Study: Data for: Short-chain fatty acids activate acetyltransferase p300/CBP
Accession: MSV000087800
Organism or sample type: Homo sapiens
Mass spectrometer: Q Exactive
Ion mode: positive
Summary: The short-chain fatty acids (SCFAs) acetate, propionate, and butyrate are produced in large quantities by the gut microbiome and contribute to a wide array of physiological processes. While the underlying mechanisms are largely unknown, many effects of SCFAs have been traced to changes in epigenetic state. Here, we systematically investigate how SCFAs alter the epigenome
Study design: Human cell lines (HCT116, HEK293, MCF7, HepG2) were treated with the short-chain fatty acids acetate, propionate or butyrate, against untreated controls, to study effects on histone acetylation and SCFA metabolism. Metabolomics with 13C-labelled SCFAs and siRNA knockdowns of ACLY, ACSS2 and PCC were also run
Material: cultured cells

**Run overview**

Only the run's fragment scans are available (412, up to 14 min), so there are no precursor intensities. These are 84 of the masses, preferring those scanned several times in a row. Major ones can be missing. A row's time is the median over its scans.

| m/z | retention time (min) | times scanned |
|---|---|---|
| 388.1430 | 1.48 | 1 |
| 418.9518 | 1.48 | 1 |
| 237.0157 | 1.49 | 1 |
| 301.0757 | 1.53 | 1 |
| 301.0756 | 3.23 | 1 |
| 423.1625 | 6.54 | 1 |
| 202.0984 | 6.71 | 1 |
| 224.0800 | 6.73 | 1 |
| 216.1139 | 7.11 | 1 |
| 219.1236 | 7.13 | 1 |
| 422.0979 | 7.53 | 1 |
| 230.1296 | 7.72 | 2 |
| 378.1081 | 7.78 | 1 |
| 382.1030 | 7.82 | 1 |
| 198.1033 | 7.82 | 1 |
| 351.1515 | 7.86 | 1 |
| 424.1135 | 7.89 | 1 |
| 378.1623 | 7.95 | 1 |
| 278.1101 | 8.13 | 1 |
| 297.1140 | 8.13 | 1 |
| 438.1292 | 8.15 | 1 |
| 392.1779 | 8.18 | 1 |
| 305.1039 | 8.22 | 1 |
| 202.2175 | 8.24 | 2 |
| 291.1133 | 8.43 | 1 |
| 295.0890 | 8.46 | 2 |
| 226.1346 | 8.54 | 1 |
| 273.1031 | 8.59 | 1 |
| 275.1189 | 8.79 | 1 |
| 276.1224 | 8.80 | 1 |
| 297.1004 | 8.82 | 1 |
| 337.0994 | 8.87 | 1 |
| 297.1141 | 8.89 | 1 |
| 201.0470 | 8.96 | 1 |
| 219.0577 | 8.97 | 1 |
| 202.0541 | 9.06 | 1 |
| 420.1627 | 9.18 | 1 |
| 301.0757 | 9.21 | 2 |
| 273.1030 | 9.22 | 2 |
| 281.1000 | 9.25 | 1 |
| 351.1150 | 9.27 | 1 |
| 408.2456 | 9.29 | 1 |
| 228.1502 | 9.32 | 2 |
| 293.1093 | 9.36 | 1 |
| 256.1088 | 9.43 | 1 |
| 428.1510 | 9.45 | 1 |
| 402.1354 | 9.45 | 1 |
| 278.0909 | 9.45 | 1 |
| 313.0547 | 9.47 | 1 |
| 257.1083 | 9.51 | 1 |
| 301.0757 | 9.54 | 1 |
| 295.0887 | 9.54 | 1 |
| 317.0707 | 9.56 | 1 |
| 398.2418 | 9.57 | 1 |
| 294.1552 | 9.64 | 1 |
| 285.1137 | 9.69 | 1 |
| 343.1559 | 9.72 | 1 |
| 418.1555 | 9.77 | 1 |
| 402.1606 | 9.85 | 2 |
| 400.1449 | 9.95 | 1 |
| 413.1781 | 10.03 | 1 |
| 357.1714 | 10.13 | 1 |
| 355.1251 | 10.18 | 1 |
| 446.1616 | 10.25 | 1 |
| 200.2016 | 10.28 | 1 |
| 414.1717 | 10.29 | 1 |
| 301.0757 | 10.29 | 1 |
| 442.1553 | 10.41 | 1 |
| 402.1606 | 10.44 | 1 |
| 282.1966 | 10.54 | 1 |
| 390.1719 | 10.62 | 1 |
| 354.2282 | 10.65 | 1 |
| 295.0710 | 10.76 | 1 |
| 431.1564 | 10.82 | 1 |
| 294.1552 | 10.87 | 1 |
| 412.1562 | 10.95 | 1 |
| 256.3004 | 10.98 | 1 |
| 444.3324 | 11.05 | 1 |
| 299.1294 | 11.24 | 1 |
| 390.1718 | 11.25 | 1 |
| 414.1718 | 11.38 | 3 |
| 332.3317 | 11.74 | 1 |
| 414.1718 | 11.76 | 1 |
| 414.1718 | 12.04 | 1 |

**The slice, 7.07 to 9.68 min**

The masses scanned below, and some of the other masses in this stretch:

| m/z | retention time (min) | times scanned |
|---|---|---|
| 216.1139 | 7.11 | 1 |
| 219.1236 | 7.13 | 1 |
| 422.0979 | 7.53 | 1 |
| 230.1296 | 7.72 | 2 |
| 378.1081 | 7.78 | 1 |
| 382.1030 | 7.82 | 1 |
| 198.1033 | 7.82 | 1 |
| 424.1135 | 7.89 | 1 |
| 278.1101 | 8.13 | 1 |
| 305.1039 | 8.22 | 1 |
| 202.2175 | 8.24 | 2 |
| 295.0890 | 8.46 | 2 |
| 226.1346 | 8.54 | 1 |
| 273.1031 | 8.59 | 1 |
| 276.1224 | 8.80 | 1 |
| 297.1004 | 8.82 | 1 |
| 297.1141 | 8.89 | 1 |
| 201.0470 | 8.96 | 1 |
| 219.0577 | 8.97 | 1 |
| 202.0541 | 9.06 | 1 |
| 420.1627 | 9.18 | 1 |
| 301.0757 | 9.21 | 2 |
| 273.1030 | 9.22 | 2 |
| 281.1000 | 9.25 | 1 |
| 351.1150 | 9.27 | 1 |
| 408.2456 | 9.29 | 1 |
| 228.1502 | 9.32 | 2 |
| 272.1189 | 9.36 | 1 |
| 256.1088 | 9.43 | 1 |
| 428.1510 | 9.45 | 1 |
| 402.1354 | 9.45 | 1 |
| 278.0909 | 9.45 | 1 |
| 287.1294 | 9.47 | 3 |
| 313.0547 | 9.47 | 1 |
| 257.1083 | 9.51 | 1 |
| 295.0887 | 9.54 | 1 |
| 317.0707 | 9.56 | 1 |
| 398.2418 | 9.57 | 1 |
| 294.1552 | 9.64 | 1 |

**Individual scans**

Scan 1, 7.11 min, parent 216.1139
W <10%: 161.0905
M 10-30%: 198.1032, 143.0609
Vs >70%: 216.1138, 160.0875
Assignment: Likely formula C12H13N3O ([M+H]+, ion C12H14N3O+). (p = 1.00).
Possible structures for C12H13N3O [M+H]+ (probability):
CCC(=O)NNc1ccc2ccccc2n1 (in silico), p=0.19
something else, p=0.81
Fragment ions:
143.0609: C9H7N2+
160.0875: C9H10N3+
198.1032: C12H12N3+
216.1138: C12H14N3O+ (precursor)

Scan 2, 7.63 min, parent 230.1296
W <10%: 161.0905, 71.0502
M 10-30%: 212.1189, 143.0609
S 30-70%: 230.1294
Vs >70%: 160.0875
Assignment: Likely formula C13H15N3O ([M+H]+, ion C13H16N3O+). (p = 0.99).
Possible structures for C13H15N3O [M+H]+ (probability):
CCCC(=O)NNc1ccc2ccccc2n1 (in silico), p=0.09
CC(C)C(=O)NNc1ccc2ccccc2n1 (in silico), p=0.04
something else, p=0.87
Fragment ions:
71.0502: C4H7O+
143.0609: C9H7N2+
160.0875: C9H10N3+
212.1189: C13H14N3+
230.1294: C13H16N3O+ (precursor)

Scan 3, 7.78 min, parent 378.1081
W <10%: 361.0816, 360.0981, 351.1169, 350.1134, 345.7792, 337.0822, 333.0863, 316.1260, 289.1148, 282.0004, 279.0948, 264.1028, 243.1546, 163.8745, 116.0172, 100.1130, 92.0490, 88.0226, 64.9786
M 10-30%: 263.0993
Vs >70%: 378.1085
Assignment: Tentative composition C21H17FN3OS+. (p = 0.73).
Fragment ions:
88.0226: C3H6NS+
92.0490: C6H6N+
116.0172: C4H6NOS+
263.0993: C17H12FN2+
279.0948: C17H12FN2O+
289.1148: C19H14FN2+
316.1260: C20H15FN3+
333.0863: C20H14FN2S+
337.0822: C19H14FN2OS+
350.1134: C20H17FN3S+
360.0981: C21H15FN3S+
361.0816: C21H14FN2OS+
378.1085: C21H17FN3OS+ (precursor)

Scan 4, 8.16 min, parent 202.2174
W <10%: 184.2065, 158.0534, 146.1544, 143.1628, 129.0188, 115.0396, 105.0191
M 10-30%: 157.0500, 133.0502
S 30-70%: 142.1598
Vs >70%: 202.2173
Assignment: Likely formula C12H27NO ([M+H]+, ion C12H28NO+). (p = 0.90).
Possible structures for C12H27NO [M+H]+ (probability):
4-(dibutylamino)butan-2-ol, CCCCN(CCCC)CCC(C)O (in silico), p=0.15
1-(dibutylamino)butan-2-ol, CCCCN(CCCC)CC(O)CC, p=0.05
something else, p=0.80
Fragment ions:
142.1598: C9H20N+
146.1544: C8H20NO+
184.2065: C12H26N+
202.2173: C12H28NO+ (precursor)

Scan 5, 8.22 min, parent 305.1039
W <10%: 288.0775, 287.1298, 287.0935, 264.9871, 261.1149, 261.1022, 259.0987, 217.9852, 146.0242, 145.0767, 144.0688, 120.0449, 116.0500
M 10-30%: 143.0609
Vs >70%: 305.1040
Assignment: Likely formula C17H12N4O2 ([M+H]+, ion C17H13N4O2+). (p = 0.93).
Possible structures for C17H12N4O2 [M+H]+ (probability):
O=c1[nH]c2ccccc2c(=O)n1N=Cc1c[nH]c2ccccc12, p=0.19
O=c1[nH]c2ccccc2c(=O)n1Nc1ccc2ccccc2n1 (in silico), p=0.14
something else, p=0.67
Fragment ions:
116.0500: C8H6N+
120.0449: C7H6NO+
143.0609: C9H7N2+
144.0688: C9H8N2+•
145.0767: C9H9N2+
259.0987: C16H11N4+
261.1149: C16H13N4+
287.0935: C17H11N4O+
288.0775: C17H10N3O2+
305.1040: C17H13N4O2+ (precursor)

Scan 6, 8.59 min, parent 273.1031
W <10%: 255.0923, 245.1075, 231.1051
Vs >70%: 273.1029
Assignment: Likely formula C18H12N2O ([M+H]+, ion C18H13N2O+). (p = 0.94).
Possible structures for C18H12N2O [M+H]+ (probability):
5,7-dihydroindolo[2,3-b]carbazol-6-ol, Oc1c2[nH]c3ccccc3c2cc2c1[nH]c1ccccc12, p=0.32
3-(quinolin-8-ylmethylidene)-1H-indol-2-one, O=C1Nc2ccccc2C1=Cc1cccc2cccnc12, p=0.05
3-(quinolin-2-ylmethylidene)-1H-indol-2-one, O=C1Nc2ccccc2C1=Cc1ccc2ccccc2n1, p=0.04
9-(4-hydroxyphenyl)-2,7-phenanthroline, Oc1ccc(-c2cnc3ccc4ccncc4c3c2)cc1, p=0.03
something else, p=0.56
Fragment ions:
231.1051: C17H13N+•
245.1075: C17H13N2+
255.0923: C18H11N2+
273.1029: C18H13N2O+ (precursor)

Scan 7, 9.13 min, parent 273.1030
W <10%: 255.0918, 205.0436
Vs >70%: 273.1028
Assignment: The ion is C18H13N2O+. A better scan would help confirm this.

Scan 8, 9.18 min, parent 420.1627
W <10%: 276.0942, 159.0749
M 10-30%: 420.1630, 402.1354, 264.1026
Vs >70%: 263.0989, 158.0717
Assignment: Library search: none. Ranked ion formulas (unconfirmed): C20H27ClN5OS+ 0.09. Low-mass fragments fit 158.0717 C9H8N3+.

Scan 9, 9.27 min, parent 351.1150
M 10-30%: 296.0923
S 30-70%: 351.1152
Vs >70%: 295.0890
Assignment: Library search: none. Ranked ion formulas (unconfirmed): C21H20O3P+ 0.22.

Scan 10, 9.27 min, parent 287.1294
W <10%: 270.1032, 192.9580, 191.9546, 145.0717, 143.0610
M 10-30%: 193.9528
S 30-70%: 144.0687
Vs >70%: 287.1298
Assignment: Tentative composition C18H15N4+. (p = 0.64).
Fragment ions:
143.0610: C9H7N2+
144.0687: C9H8N2+•
270.1032: C18H12N3+
287.1298: C18H15N4+ (precursor)

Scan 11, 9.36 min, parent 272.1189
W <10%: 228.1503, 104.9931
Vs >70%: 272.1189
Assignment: The ion is C18H14N3+. A better scan would help confirm this.

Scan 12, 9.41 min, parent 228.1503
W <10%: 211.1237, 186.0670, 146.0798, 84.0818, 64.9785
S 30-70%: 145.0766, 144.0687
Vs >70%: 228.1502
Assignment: Likely formula C14H17N3 ([M+H]+, ion C14H18N3+). (p = 0.99).
Fragment ions:
84.0818: C5H10N+
144.0687: C9H8N2+•
145.0766: C9H9N2+
211.1237: C14H15N2+
228.1502: C14H18N3+ (precursor)

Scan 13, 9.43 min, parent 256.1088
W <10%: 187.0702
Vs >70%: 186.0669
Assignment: Tentative composition C14H14N3O2+. (p = 0.70).
Fragment ions:
186.0669: C10H8N3O+

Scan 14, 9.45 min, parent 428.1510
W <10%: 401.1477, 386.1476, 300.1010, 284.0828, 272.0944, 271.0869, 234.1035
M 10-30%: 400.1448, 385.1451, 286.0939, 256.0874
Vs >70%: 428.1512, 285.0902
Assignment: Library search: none. Formula: undetermined. Precursor loses HNCO to 385.1451.

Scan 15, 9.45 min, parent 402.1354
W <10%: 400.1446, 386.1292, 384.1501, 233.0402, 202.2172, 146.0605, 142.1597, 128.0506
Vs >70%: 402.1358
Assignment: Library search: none. Formula: undetermined. Low-mass fragments fit 146.0605 C9H8NO+, 142.1597 C9H20N+, 128.0506 C9H6N+.

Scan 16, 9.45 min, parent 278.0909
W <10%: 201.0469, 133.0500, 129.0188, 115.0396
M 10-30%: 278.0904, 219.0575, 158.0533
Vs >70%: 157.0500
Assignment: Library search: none. Ranked ion formulas (unconfirmed): C9H17N3O5P+ 0.42. Low-mass fragments fit 129.0188 C5H5O4+.

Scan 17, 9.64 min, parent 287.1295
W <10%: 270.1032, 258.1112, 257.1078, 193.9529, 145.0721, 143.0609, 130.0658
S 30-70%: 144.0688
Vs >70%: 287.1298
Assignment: Tentative composition C18H15N4+. (p = 0.64).
Fragment ions:
130.0658: C9H8N+
143.0609: C9H7N2+
144.0688: C9H8N2+•
270.1032: C18H12N3+
287.1298: C18H15N4+ (precursor)

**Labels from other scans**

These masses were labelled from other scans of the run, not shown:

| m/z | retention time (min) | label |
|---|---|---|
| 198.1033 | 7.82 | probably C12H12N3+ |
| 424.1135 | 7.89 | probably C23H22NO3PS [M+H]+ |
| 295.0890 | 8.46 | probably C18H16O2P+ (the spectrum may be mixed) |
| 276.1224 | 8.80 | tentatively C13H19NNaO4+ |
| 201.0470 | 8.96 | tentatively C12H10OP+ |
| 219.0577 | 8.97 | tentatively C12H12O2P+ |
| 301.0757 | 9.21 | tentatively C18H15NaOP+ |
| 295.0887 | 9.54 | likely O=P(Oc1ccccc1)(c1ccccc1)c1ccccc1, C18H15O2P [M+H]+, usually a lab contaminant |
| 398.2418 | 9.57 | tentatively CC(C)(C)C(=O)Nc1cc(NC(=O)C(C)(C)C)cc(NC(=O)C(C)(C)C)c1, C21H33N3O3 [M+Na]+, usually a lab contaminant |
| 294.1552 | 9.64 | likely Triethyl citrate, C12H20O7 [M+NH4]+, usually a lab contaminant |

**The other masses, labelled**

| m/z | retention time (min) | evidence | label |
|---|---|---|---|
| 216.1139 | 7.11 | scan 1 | probably C12H13N3O [M+H]+ |
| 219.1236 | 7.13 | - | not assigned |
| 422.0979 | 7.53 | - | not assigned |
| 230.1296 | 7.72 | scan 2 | probably C13H15N3O [M+H]+ |
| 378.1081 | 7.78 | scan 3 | tentatively C21H17FN3OS+ |
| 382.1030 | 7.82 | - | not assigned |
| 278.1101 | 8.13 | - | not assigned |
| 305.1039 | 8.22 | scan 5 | probably C17H12N4O2 [M+H]+ |
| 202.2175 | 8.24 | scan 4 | probably C12H27NO [M+H]+ |
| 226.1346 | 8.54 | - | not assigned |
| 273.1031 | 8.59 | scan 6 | probably C18H12N2O [M+H]+ |
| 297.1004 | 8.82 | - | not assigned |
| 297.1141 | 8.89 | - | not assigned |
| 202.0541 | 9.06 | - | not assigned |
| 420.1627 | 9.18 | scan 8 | not assigned |
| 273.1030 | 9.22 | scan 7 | probably C18H13N2O+ |
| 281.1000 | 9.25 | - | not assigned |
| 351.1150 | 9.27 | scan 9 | not assigned |
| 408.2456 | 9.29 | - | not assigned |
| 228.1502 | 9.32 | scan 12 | probably C14H17N3 [M+H]+ |
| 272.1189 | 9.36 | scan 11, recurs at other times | probably C18H14N3+ (perhaps background, or a peak's tail) |
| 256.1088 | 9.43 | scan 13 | tentatively C14H14N3O2+ |
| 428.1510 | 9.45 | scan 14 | not assigned |
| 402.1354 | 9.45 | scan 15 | not assigned |
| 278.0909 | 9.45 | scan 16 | not assigned |
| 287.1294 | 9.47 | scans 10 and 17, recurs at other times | tentatively C18H15N4+ (perhaps background, or a peak's tail) |
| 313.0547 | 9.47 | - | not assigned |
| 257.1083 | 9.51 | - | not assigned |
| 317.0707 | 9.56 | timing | probably [M+Na]+ of the molecule that gives 295.0887 (likely O=P(Oc1ccccc1)(c1ccccc1)c1ccccc1), usually a lab contaminant |

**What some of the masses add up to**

- At 9.54 min, 2 masses probably come from one molecule, likely O=P(Oc1ccccc1)(c1ccccc1)c1ccccc1 (C18H15O2P), usually a lab contaminant: 295.0887 [M+H]+ and 317.0707 [M+Na]+.